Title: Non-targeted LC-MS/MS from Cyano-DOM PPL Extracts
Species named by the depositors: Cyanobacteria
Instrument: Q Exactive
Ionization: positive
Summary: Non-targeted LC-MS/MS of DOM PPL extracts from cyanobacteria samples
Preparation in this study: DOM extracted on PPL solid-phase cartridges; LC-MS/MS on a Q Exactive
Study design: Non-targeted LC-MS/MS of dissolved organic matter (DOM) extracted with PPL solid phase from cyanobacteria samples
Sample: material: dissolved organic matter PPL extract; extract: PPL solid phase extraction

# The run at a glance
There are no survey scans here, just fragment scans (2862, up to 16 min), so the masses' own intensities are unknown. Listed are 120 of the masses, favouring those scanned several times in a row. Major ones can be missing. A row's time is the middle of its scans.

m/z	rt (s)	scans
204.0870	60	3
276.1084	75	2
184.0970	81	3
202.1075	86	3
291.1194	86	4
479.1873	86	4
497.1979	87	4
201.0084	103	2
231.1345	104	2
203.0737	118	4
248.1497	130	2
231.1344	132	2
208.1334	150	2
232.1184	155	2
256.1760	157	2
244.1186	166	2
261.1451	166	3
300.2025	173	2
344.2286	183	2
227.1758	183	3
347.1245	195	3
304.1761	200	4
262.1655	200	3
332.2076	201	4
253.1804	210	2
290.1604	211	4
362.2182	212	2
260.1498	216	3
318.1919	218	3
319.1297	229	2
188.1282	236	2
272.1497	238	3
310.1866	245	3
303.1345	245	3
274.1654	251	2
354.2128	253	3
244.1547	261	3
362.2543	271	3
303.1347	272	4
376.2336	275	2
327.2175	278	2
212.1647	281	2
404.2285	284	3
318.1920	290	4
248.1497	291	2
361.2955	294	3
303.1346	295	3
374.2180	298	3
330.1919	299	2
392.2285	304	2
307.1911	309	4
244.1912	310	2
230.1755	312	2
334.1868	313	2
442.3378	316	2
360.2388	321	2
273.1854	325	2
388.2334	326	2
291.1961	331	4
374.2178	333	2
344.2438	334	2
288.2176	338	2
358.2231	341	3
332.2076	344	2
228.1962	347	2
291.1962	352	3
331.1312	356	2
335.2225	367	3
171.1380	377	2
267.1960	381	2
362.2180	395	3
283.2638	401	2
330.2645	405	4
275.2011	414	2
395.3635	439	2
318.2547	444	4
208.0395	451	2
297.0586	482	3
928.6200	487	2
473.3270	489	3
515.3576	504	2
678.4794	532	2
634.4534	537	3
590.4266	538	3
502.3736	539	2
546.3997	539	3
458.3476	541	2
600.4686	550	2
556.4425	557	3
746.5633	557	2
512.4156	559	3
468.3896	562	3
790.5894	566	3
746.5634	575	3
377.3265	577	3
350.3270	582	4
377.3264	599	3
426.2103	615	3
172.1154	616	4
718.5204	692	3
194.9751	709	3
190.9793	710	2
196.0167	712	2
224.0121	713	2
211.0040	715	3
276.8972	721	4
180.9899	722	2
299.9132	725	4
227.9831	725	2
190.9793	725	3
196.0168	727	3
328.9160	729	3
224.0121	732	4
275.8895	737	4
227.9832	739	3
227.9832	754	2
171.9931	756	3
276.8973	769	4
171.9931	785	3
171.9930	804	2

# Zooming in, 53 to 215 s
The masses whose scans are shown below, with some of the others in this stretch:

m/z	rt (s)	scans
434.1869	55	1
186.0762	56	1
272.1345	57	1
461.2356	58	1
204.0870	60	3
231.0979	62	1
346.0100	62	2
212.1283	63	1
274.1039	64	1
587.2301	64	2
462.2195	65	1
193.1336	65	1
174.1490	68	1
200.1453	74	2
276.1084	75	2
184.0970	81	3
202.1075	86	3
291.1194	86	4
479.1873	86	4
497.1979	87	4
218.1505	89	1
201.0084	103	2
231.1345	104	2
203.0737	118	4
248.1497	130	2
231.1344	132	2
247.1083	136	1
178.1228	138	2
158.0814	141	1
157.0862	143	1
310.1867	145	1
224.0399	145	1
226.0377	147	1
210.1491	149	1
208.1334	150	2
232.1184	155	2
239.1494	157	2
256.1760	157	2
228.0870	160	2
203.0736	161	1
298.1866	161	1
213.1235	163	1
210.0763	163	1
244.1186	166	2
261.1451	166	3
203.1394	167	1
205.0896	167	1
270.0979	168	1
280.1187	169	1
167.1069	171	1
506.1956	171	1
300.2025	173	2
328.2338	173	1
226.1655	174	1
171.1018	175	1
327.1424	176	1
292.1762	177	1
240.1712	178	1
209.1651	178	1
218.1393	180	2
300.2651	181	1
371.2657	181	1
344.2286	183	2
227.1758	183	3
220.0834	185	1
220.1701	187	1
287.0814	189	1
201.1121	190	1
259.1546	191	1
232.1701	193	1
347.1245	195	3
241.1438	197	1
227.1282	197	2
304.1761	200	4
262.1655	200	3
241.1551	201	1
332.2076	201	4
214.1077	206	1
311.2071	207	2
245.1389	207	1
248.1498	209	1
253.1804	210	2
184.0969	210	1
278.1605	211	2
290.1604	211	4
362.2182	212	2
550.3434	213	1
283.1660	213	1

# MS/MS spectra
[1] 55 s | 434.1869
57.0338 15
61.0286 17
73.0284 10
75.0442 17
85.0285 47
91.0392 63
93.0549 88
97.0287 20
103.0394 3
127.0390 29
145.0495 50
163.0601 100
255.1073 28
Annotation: Likely formula C15H28O13 ([M+NH4]+, ion C15H32NO13+). Class: Glycerolipids.
Fragment ions:
  255.1073 C9H19O8+
  163.0601 C6H11O5+
  145.0495 C6H9O4+
  127.0390 C6H7O3+
  97.0287 C5H5O2+
  93.0549 C3H9O3+
  91.0392 C3H7O3+
  85.0285 C4H5O2+
  75.0442 C3H7O2+
  73.0284 C3H5O2+
  61.0286 C2H5O2+
  57.0338 C3H5O+
Structure candidates for C15H28O13 [M+NH4]+, most likely first:
  OCC(O)COC1OC(COC2OC(CO)C(O)C(O)C2O)C(O)C(O)C1O: 0.09
  OCC1OC(OCC(O)COC2OC(CO)C(O)C(O)C2O)C(O)C(O)C1O: 0.05
  2-(D-glucopyranosyloxy)-3-hydroxypropyl D-galactopyranoside, OCC(COC1OC(CO)C(O)C(O)C1O)OC1OC(CO)C(O)C(O)C1O: 0.04
  none of these: 0.82

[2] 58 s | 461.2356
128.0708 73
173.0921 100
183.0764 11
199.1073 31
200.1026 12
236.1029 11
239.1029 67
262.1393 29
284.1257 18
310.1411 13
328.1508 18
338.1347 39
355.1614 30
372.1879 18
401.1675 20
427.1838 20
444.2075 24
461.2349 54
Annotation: Level 3: related to the [M+H]+ ion of None-Aqm(NH2)A, CC(N)C(=O)NC(CCC(=O)NC(CCCC(N)C(N)=O)C(=O)NC(C)C(=O)O)C(N)=O, with +O -HN (+0.9840 Da). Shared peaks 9, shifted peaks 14. Ion C18H33N6O8+, neutral C18H32N6O8. The link is tentative.
Fragment ions:
  461.2349 precursor
  401.1675 C16H25N4O8+
  372.1879 C15H26N5O6+
  355.1614 C15H23N4O6+
  338.1347 C15H20N3O6+
  328.1508 C14H22N3O6+
  284.1257 C14H20O6+•
  262.1393 C10H20N3O5+
  239.1029 C11H15N2O4+
  236.1029 C11H14N3O3+
  200.1026 C8H14N3O3+
  199.1073 C9H15N2O3+
  183.0764 C8H11N2O3+
  173.0921 C7H13N2O3+
  128.0708 C6H10NO2+

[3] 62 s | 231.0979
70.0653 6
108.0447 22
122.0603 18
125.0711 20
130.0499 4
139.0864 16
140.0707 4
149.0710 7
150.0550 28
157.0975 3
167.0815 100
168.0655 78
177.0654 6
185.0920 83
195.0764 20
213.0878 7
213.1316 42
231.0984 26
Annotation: Likely formula C9H14N2O5 ([M+H]+, ion C9H15N2O5+).
Fragment ions:
  231.0984 precursor
  213.0878 C9H13N2O4+
  195.0764 C9H11N2O3+
  185.0920 C8H13N2O3+
  177.0654 C9H9N2O2+
  168.0655 C8H10NO3+
  167.0815 C8H11N2O2+
  150.0550 C8H8NO2+
  149.0710 C8H9N2O+
  140.0707 C7H10NO2+
  139.0864 C7H11N2O+
  130.0499 C5H8NO3+
  125.0711 C6H9N2O+
  122.0603 C7H8NO+
  108.0447 C6H6NO+
  70.0653 C4H8N+

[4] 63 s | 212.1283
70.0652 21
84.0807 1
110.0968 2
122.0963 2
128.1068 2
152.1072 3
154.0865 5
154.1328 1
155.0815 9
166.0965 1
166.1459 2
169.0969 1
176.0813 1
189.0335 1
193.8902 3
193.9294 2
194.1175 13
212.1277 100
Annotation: Ion formula C11H18NO3+; adduct and structure open.
Fragment ions:
  212.1277 precursor
  194.1175 C11H16NO2+
  154.0865 C8H12NO2+
  152.1072 C9H14NO+
  128.1068 C7H14NO+
  122.0963 C8H12N+
  110.0968 C7H12N+
  84.0807 C5H10N+
  70.0652 C4H8N+

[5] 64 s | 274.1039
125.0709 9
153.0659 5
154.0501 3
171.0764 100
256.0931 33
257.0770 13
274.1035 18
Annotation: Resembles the [M+H]+ spectrum of Pyroglutamylglycine (O=C(O)CNC(=O)C1CCC(=O)N1, m/z 187.0713); the precursor differs by +C3H5NO2. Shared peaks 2, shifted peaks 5. So [M+H]+ of C10H15N3O6. The link is tentative.
Fragment ions:
  274.1035 precursor
  257.0770 C10H13N2O6+
  256.0931 C10H14N3O5+
  171.0764 C7H11N2O3+
  125.0709 C6H9N2O+

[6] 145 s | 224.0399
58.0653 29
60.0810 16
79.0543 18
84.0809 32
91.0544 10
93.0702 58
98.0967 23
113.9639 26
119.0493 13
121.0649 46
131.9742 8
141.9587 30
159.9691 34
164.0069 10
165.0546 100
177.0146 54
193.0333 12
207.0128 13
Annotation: Losses from the precursor: NH3 to 207.0128. No formula scored well. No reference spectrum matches.

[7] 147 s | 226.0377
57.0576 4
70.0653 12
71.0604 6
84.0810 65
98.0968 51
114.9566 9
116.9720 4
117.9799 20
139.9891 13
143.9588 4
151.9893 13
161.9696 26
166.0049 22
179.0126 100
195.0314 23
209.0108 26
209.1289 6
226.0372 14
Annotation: Losses from the precursor: NH3 to 209.0108. Small ions: 84.0810 C5H10N+, 71.0604 C3H7N2+, 70.0653 C4H8N+. Commonly read as 84.0810 (lysine or pipecolate immonium), though other structures fit. No formula scored well. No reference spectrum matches.

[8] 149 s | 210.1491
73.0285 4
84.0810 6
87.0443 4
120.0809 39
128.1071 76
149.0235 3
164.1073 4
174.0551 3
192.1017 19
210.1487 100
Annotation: Likely formula C12H19NO2 ([M+H]+, ion C12H20NO2+).
Fragment ions:
  210.1487 precursor
  164.1073 C10H14NO+
  128.1071 C7H14NO+
  120.0809 C8H10N+
  87.0443 C4H7O2+
  84.0810 C5H10N+
  73.0285 C3H5O2+

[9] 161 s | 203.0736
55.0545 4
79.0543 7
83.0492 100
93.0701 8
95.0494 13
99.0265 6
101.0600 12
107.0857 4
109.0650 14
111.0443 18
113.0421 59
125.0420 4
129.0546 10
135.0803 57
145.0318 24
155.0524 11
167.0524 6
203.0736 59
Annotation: Formula candidates: C9H15O3S+, score 0.89. If C9H15O3S+: assigned product ions: 167.0524 C9H11OS+, 155.0524 C8H11OS+, 145.0318 C6H9O2S+, 135.0803 C9H11O+, 129.0546 C6H9O3+, 125.0420 C7H9S+, 113.0421 C6H9S+, 111.0443 C6H7O2+, 109.0650 C7H9O+, 101.0600 C5H9O2+, 99.0265 C5H7S+, 95.0494 C6H7O+, 93.0701 C7H9+, 83.0492 C5H7O+, 79.0543 C6H7+, 55.0545 C4H7+. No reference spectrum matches.

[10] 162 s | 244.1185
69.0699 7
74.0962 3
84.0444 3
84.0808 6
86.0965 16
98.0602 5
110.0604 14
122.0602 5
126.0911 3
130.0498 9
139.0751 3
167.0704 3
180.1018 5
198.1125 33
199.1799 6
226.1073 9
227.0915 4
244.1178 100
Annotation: Ion formula C11H18NO5+; adduct and structure open.
Fragment ions:
  244.1178 precursor
  227.0915 C11H15O5+
  226.1073 C11H16NO4+
  198.1125 C10H16NO3+
  180.1018 C10H14NO2+
  167.0704 C9H11O3+
  139.0751 C8H11O2+
  130.0498 C5H8NO3+
  126.0911 C7H12NO+
  122.0602 C7H8NO+
  110.0604 C6H8NO+
  98.0602 C5H8NO+
  86.0965 C5H12N+
  84.0808 C5H10N+
  84.0444 C4H6NO+
  74.0962 C4H12N+
  69.0699 C5H9+

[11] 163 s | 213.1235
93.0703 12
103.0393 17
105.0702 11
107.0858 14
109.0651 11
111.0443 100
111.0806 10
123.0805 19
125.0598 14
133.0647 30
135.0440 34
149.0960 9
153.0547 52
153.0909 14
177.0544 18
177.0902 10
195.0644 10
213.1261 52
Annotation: Small ions: 153.0547 C8H9O3+, 149.0960 C10H13O+, 125.0598 C7H9O2+, 123.0805 C8H11O+, 111.0806 C7H11O+, 111.0443 C6H7O2+, 109.0651 C7H9O+, 107.0858 C8H11+, 105.0702 C8H9+, 103.0393 C4H7O3+, 93.0703 C7H9+. No formula scored well. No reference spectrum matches.

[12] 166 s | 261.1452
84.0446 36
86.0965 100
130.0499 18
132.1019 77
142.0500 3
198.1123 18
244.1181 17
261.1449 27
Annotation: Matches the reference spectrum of gamma-Glutamylleucine. Formula C11H20N2O5, ion [M+H]+, structure CC(C)CC(NC(=O)CCC(N)C(=O)O)C(=O)O. Isomers are not excluded. Class: Organic acids and derivatives > Carboxylic acids and derivatives.
Fragment ions:
  261.1449 precursor
  244.1181 C11H18NO5+
  198.1123 C10H16NO3+
  142.0500 C6H8NO3+
  132.1019 C6H14NO2+
  130.0499 C5H8NO3+
  86.0965 C5H12N+
  84.0446 C4H6NO+

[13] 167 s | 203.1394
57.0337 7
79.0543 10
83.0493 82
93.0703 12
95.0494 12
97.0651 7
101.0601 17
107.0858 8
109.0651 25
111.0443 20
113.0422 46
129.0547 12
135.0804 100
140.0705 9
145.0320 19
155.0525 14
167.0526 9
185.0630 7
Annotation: Ion formula probably C9H19N2O3+.

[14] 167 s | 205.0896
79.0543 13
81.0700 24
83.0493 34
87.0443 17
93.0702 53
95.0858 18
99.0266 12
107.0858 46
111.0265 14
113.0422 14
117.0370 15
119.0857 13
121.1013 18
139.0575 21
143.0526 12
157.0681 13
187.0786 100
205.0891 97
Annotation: Ion formula C9H17O3S+; adduct and structure open.
Fragment ions:
  205.0891 precursor
  187.0786 C9H15O2S+
  157.0681 C8H13OS+
  143.0526 C7H11OS+
  139.0575 C8H11S+
  121.1013 C9H13+
  119.0857 C9H11+
  117.0370 C5H9OS+
  113.0422 C6H9S+
  111.0265 C6H7S+
  107.0858 C8H11+
  99.0266 C5H7S+
  95.0858 C7H11+
  93.0702 C7H9+
  87.0443 C4H7O2+
  83.0493 C5H7O+
  81.0700 C6H9+
  79.0543 C6H7+

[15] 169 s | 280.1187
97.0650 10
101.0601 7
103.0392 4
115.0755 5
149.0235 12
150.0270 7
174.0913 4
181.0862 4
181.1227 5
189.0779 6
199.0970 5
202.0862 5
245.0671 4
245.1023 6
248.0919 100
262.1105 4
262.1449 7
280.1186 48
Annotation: Ion formula probably C14H18NO5+. The call may need more than this one scan.
Fragment ions:
  280.1186 precursor
  248.0919 C13H14NO4+
  202.0862 C12H12NO2+
  199.0970 C10H15O4+
  181.1227 C11H17O2+
  149.0235 C8H5O3+
  115.0755 C6H11O2+
  101.0601 C5H9O2+
  97.0650 C6H9O+

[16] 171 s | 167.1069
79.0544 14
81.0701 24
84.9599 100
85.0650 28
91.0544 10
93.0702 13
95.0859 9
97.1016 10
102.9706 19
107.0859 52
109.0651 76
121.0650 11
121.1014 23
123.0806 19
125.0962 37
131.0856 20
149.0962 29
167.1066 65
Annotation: Likely formula C10H14O2 ([M+H]+, ion C10H15O2+).
Fragment ions:
  167.1066 precursor
  149.0962 C10H13O+
  131.0856 C10H11+
  125.0962 C8H13O+
  123.0806 C8H11O+
  121.1014 C9H13+
  121.0650 C8H9O+
  109.0651 C7H9O+
  107.0859 C8H11+
  97.1016 C7H13+
  95.0859 C7H11+
  93.0702 C7H9+
  91.0544 C7H7+
  85.0650 C5H9O+
  81.0701 C6H9+
  79.0544 C6H7+

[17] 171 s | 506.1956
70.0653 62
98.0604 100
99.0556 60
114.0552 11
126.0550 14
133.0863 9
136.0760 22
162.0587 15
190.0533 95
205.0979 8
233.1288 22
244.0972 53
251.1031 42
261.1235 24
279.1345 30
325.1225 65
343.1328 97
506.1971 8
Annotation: Small ions: 136.0760 C8H10NO+, 133.0863 C6H13O3+, 126.0550 C6H8NO2+, 114.0552 C5H8NO2+, 99.0556 C4H7N2O+, 98.0604 C5H8NO+, 70.0653 C4H8N+. Commonly read as 136.0760 (tyrosine immonium), 70.0653 (proline immonium), though other structures fit. No formula scored well. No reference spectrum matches.

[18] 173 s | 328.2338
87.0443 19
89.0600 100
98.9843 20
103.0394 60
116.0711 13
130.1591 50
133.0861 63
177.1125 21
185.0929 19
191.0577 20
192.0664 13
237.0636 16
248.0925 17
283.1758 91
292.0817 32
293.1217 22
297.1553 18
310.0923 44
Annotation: Ion formula probably C14H34NO7+. This scan alone may not settle the call.
Fragment ions:
  283.1758 C12H27O7+
  177.1125 C8H17O4+
  133.0861 C6H13O3+
  103.0394 C4H7O3+
  89.0600 C4H9O2+
  87.0443 C4H7O2+

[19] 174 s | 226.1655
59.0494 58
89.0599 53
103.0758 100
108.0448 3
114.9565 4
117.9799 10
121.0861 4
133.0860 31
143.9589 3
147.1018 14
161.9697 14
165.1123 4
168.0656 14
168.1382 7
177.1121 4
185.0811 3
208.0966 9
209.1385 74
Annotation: Tentatively COCCOCCOCCOCCO (C9H20O5, [M+NH4]+).
Fragment ions:
  209.1385 C9H21O5+
  177.1121 C8H17O4+
  147.1018 C7H15O3+
  133.0860 C6H13O3+
  121.0861 C5H13O3+
  103.0758 C5H11O2+
  89.0599 C4H9O2+
  59.0494 C3H7O+
Structure candidates for C9H20O5 [M+NH4]+, most likely first:
  COCCOCCOCCOCCO: 0.55
  none of these: 0.45

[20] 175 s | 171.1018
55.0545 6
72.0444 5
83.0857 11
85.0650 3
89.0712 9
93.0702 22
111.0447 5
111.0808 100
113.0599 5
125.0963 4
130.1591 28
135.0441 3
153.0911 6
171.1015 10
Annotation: Likely formula C9H14O3 ([M+H]+, ion C9H15O3+).
Fragment ions:
  171.1015 precursor
  153.0911 C9H13O2+
  113.0599 C6H9O2+
  111.0808 C7H11O+
  111.0447 C6H7O2+
  93.0702 C7H9+
  83.0857 C6H11+
  55.0545 C4H7+

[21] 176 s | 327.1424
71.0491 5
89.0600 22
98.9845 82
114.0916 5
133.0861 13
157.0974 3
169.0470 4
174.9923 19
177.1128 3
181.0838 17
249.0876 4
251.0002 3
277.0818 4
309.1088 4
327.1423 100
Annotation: Ion formula probably C14H24NaO7+.
Fragment ions:
  327.1423 precursor
  181.0838 C8H14NaO3+
  177.1128 C8H17O4+
  169.0470 C6H10NaO4+
  133.0861 C6H13O3+
  89.0600 C4H9O2+
  71.0491 C4H7O+

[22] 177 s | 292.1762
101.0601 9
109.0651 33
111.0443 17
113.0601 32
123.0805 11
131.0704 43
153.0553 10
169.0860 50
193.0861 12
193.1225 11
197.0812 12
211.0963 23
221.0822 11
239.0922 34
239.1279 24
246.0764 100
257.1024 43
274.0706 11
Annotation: Ion formula C13H26NO6+; adduct and structure open. This scan alone may not settle the call. Some main peaks are unassigned, so the spectrum may be mixed.

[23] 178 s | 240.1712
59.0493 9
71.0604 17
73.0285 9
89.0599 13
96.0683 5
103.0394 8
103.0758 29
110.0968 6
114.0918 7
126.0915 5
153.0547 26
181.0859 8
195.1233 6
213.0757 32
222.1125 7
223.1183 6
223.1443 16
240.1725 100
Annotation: Losses from the precursor: NH3 to 223.1443. Small ions: 126.0915 C7H12NO+, 114.0918 C6H12NO+, 110.0968 C7H12N+, 103.0758 C5H11O2+, 89.0599 C4H9O2+, 73.0285 C3H5O2+, 71.0604 C3H7N2+, 59.0493 C3H7O+. Commonly read as 89.0599 (polyethylene glycol unit), though other structures fit. No formula scored well. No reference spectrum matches.

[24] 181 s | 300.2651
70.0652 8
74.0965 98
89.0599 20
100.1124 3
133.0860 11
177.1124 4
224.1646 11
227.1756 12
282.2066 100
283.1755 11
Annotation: Small ions: 89.0599 C4H9O2+, 74.0965 C4H12N+, 70.0652 C4H8N+. Commonly read as 89.0599 (polyethylene glycol unit), though other structures fit. No formula scored well. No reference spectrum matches.

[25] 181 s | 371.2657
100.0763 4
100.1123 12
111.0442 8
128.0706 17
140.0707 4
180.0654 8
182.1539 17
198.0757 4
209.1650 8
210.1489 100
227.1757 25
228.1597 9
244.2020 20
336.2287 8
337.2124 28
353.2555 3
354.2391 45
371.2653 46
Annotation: [M+H]+ of C18H34N4O4, probably N'-[6-[(6-amino-6-oxohexanoyl)amino]hexyl]hexanediamide, NC(=O)CCCCC(=O)NCCCCCCNC(=O)CCCCC(N)=O.
Fragment ions:
  371.2653 precursor
  354.2391 C18H32N3O4+
  336.2287 C18H30N3O3+
  244.2020 C12H26N3O2+
  228.1597 C12H22NO3+
  227.1757 C12H23N2O2+
  210.1489 C12H20NO2+
  209.1650 C12H21N2O+
  198.0757 C9H12NO4+
  182.1539 C11H20NO+
  180.0654 C9H10NO3+
  128.0706 C6H10NO2+
  111.0442 C6H7O2+
  100.1123 C6H14N+
Structure candidates for C18H34N4O4 [M+H]+, most likely first:
  N'-[6-[(6-amino-6-oxohexanoyl)amino]hexyl]hexanediamide, NC(=O)CCCCC(=O)NCCCCCCNC(=O)CCCCC(N)=O: 0.76
  none of these: 0.24

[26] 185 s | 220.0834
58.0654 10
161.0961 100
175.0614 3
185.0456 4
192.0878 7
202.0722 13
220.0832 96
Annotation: Ion formula C9H10N5O2+; adduct and structure open.

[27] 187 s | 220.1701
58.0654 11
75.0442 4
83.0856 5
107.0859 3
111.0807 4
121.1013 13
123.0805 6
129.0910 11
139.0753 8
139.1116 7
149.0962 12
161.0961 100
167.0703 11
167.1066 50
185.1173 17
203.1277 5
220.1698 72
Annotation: Ion formula probably C14H22NO+.
Fragment ions:
  220.1698 precursor
  161.0961 C11H13O+
  149.0962 C10H13O+
  139.1116 C9H15O+
  123.0805 C8H11O+
  121.1013 C9H13+
  83.0856 C6H11+
  58.0654 C3H8N+

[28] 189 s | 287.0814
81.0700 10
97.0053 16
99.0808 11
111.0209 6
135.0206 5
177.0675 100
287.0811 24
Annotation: [M+H]+ of C9H20O6P2, probably CCC1(COP(C)(=O)OC)COP(C)(=O)OC1. Class: Organooxygen compounds.
Fragment ions:
  287.0811 precursor
  177.0675 C7H14O3P+
  135.0206 C4H8O3P+
  111.0209 C2H8O3P+
  99.0808 C6H11O+
  97.0053 CH6O3P+
  81.0700 C6H9+
Structure candidates for C9H20O6P2 [M+H]+, most likely first:
  CCC1(COP(C)(=O)OC)COP(C)(=O)OC1: 0.77
  none of these: 0.23

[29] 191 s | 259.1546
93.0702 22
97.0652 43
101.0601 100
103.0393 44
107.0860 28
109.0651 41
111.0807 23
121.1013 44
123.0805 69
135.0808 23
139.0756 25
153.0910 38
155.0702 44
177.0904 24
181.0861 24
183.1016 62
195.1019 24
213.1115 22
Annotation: Ion formula probably C13H23O5+.
Fragment ions:
  213.1115 C11H17O4+
  195.1019 C11H15O3+
  183.1016 C10H15O3+
  181.0861 C10H13O3+
  177.0904 C11H13O2+
  155.0702 C8H11O3+
  153.0910 C9H13O2+
  139.0756 C8H11O2+
  135.0808 C9H11O+
  123.0805 C8H11O+
  121.1013 C9H13+
  111.0807 C7H11O+
  109.0651 C7H9O+
  107.0860 C8H11+
  103.0393 C4H7O3+
  101.0601 C5H9O2+
  97.0652 C6H9O+
  93.0702 C7H9+

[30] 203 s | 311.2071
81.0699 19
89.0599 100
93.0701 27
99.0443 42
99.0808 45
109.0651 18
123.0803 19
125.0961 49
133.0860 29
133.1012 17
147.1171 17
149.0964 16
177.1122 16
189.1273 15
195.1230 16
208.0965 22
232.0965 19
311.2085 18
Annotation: Likely formula C14H30O7 ([M+H]+, ion C14H31O7+). This scan alone may not settle the call.
Fragment ions:
  311.2085 precursor
  195.1230 C8H19O5+
  177.1122 C8H17O4+
  149.0964 C10H13O+
  147.1171 C11H15+
  133.1012 C10H13+
  133.0860 C6H13O3+
  125.0961 C8H13O+
  123.0803 C8H11O+
  109.0651 C7H9O+
  99.0808 C6H11O+
  99.0443 C5H7O2+
  93.0701 C7H9+
  89.0599 C4H9O2+
  81.0699 C6H9+
Structure candidates for C14H30O7 [M+H]+, most likely first:
  CCC(CO)(COCCO)COCCOCCOCCO (in silico): 0.12
  CCC(CO)(CO)COCCOCCOCCOCCO: 0.04
  none of these: 0.84

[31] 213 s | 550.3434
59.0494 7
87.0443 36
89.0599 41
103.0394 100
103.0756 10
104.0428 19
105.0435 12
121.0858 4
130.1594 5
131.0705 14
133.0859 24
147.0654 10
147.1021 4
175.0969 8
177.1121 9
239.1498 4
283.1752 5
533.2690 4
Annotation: Likely formula C23H48O13 ([M+NH4]+, ion C23H52NO13+).
Fragment ions:
  283.1752 C12H27O7+
  177.1121 C8H17O4+
  175.0969 C8H15O4+
  147.1021 C7H15O3+
  147.0654 C6H11O4+
  133.0859 C6H13O3+
  131.0705 C6H11O3+
  103.0756 C5H11O2+
  103.0394 C4H7O3+
  89.0599 C4H9O2+
  87.0443 C4H7O2+
  59.0494 C3H7O+

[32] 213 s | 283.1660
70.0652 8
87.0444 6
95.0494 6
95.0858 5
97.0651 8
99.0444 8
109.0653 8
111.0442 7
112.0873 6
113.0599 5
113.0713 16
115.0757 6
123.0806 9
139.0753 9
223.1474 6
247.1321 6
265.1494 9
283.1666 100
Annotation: Small ions: 123.0806 C8H11O+, 115.0757 C6H11O2+, 113.0713 C5H9N2O+, 113.0599 C6H9O2+, 112.0873 C5H10N3+, 111.0442 C6H7O2+, 109.0653 C7H9O+, 99.0444 C5H7O2+, 97.0651 C6H9O+, 95.0858 C7H11+, 95.0494 C6H7O+, 87.0444 C4H7O2+, 70.0652 C4H8N+. Commonly read as 70.0652 (proline immonium), though other structures fit. No formula scored well. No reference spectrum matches.

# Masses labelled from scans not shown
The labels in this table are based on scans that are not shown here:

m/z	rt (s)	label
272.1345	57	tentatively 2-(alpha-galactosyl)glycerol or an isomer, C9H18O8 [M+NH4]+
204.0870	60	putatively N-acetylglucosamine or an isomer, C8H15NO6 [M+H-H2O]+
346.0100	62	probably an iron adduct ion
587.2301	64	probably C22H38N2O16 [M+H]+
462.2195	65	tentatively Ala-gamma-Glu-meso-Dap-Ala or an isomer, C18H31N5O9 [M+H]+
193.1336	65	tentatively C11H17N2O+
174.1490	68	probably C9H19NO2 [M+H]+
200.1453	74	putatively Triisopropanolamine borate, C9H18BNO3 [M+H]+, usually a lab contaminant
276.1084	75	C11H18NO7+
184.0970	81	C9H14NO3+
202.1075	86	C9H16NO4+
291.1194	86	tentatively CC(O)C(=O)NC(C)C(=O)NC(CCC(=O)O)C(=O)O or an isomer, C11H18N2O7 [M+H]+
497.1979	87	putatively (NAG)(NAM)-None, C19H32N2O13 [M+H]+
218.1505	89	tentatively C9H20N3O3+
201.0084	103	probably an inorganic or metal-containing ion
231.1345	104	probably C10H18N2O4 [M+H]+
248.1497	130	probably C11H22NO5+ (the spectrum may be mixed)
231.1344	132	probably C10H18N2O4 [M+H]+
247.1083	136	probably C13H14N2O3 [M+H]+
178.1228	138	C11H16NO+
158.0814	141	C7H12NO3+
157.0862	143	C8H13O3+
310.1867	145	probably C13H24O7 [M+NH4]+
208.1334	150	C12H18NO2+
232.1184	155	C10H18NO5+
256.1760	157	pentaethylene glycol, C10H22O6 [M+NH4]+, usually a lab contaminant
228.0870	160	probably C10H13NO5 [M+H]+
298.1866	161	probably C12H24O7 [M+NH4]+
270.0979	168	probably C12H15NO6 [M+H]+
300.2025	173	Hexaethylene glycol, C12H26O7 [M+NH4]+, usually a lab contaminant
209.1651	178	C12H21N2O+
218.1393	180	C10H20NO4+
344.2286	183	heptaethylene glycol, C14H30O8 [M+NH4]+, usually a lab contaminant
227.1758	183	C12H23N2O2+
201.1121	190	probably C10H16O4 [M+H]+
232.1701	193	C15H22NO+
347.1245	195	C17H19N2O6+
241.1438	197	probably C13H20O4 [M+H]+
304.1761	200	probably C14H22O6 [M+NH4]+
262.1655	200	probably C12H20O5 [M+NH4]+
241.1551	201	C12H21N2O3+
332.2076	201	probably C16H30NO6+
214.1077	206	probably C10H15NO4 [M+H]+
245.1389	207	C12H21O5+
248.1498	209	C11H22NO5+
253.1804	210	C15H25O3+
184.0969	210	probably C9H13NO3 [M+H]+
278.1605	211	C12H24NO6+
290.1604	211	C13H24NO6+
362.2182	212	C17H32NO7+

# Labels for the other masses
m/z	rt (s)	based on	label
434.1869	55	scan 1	probably C15H28O13 [M+NH4]+
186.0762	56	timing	probably [M+H-2H2O]+ of the molecule that gives 204.0870 (putatively N-acetylglucosamine or an isomer)
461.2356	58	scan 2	probably C18H32N6O8 [M+H]+
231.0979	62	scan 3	probably C9H14N2O5 [M+H]+
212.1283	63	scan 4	C11H18NO3+
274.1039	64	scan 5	probably C10H15N3O6 [M+H]+
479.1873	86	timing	probably [M+H-H2O]+ of the molecule that gives 497.1979 (putatively (NAG)(NAM)-None)
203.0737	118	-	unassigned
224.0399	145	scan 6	unassigned
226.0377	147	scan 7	unassigned
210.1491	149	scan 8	probably C12H19NO2 [M+H]+
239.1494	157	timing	probably [M+H]+ of the molecule that gives 256.1760 (pentaethylene glycol), usually a lab contaminant
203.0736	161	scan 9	unassigned
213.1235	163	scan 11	unassigned
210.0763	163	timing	probably [M+H-H2O]+ of the molecule that gives 228.0870 (C10H13NO5)
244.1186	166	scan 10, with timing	probably [M+H-NH3]+ of the molecule that gives 261.1451 (putatively gamma-Glutamylleucine or an isomer)
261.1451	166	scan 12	putatively gamma-Glutamylleucine or an isomer, C11H20N2O5 [M+H]+
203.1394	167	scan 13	tentatively C9H19N2O3+
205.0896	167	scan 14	C9H17O3S+
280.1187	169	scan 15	tentatively C14H18NO5+
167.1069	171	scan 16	probably C10H14O2 [M+H]+
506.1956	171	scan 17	unassigned
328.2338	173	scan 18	tentatively C14H34NO7+
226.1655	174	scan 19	tentatively COCCOCCOCCOCCO, C9H20O5 [M+NH4]+, usually a lab contaminant
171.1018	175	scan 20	probably C9H14O3 [M+H]+
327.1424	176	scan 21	tentatively C14H24NaO7+
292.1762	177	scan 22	probably C13H26NO6+ (the spectrum may be mixed)
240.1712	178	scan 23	unassigned
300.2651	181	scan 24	unassigned
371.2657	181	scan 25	likely N'-[6-[(6-amino-6-oxohexanoyl)amino]hexyl]hexanediamide, C18H34N4O4 [M+H]+, usually a lab contaminant
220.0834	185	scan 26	probably C9H10N5O2+
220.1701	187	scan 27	tentatively C14H22NO+
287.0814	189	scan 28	likely CCC1(COP(C)(=O)OC)COP(C)(=O)OC1, C9H20O6P2 [M+H]+, usually a lab contaminant
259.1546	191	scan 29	tentatively C13H23O5+
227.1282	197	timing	probably [M+H-H2O]+ of the molecule that gives 262.1655 (C12H20O5)
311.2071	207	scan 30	probably C14H30O7 [M+H]+
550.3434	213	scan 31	probably C23H48O13 [M+NH4]+
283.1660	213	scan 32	unassigned

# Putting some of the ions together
- At 60 s, 2 masses probably come from one molecule, putatively N-acetylglucosamine or an isomer (C8H15NO6): 204.0870 [M+H-H2O]+ and 186.0762 [M+H-2H2O]+.
- At 87 s, 2 masses probably come from one molecule, putatively (NAG)(NAM)-None (C19H32N2O13): 497.1979 [M+H]+ and 479.1873 [M+H-H2O]+.
- At 157 s, 2 masses probably come from one molecule, pentaethylene glycol (C10H22O6), usually a lab contaminant: 256.1760 [M+NH4]+ and 239.1494 [M+H]+.
- At 160 s, 2 masses probably come from one molecule, C10H13NO5: 228.0870 [M+H]+ and 210.0763 [M+H-H2O]+.
- At 166 s, 2 masses probably come from one molecule, putatively gamma-Glutamylleucine or an isomer (C11H20N2O5): 261.1451 [M+H]+ and 244.1186 [M+H-NH3]+.
- At 200 s, 2 masses probably come from one molecule, C12H20O5: 262.1655 [M+NH4]+ and 227.1282 [M+H-H2O]+.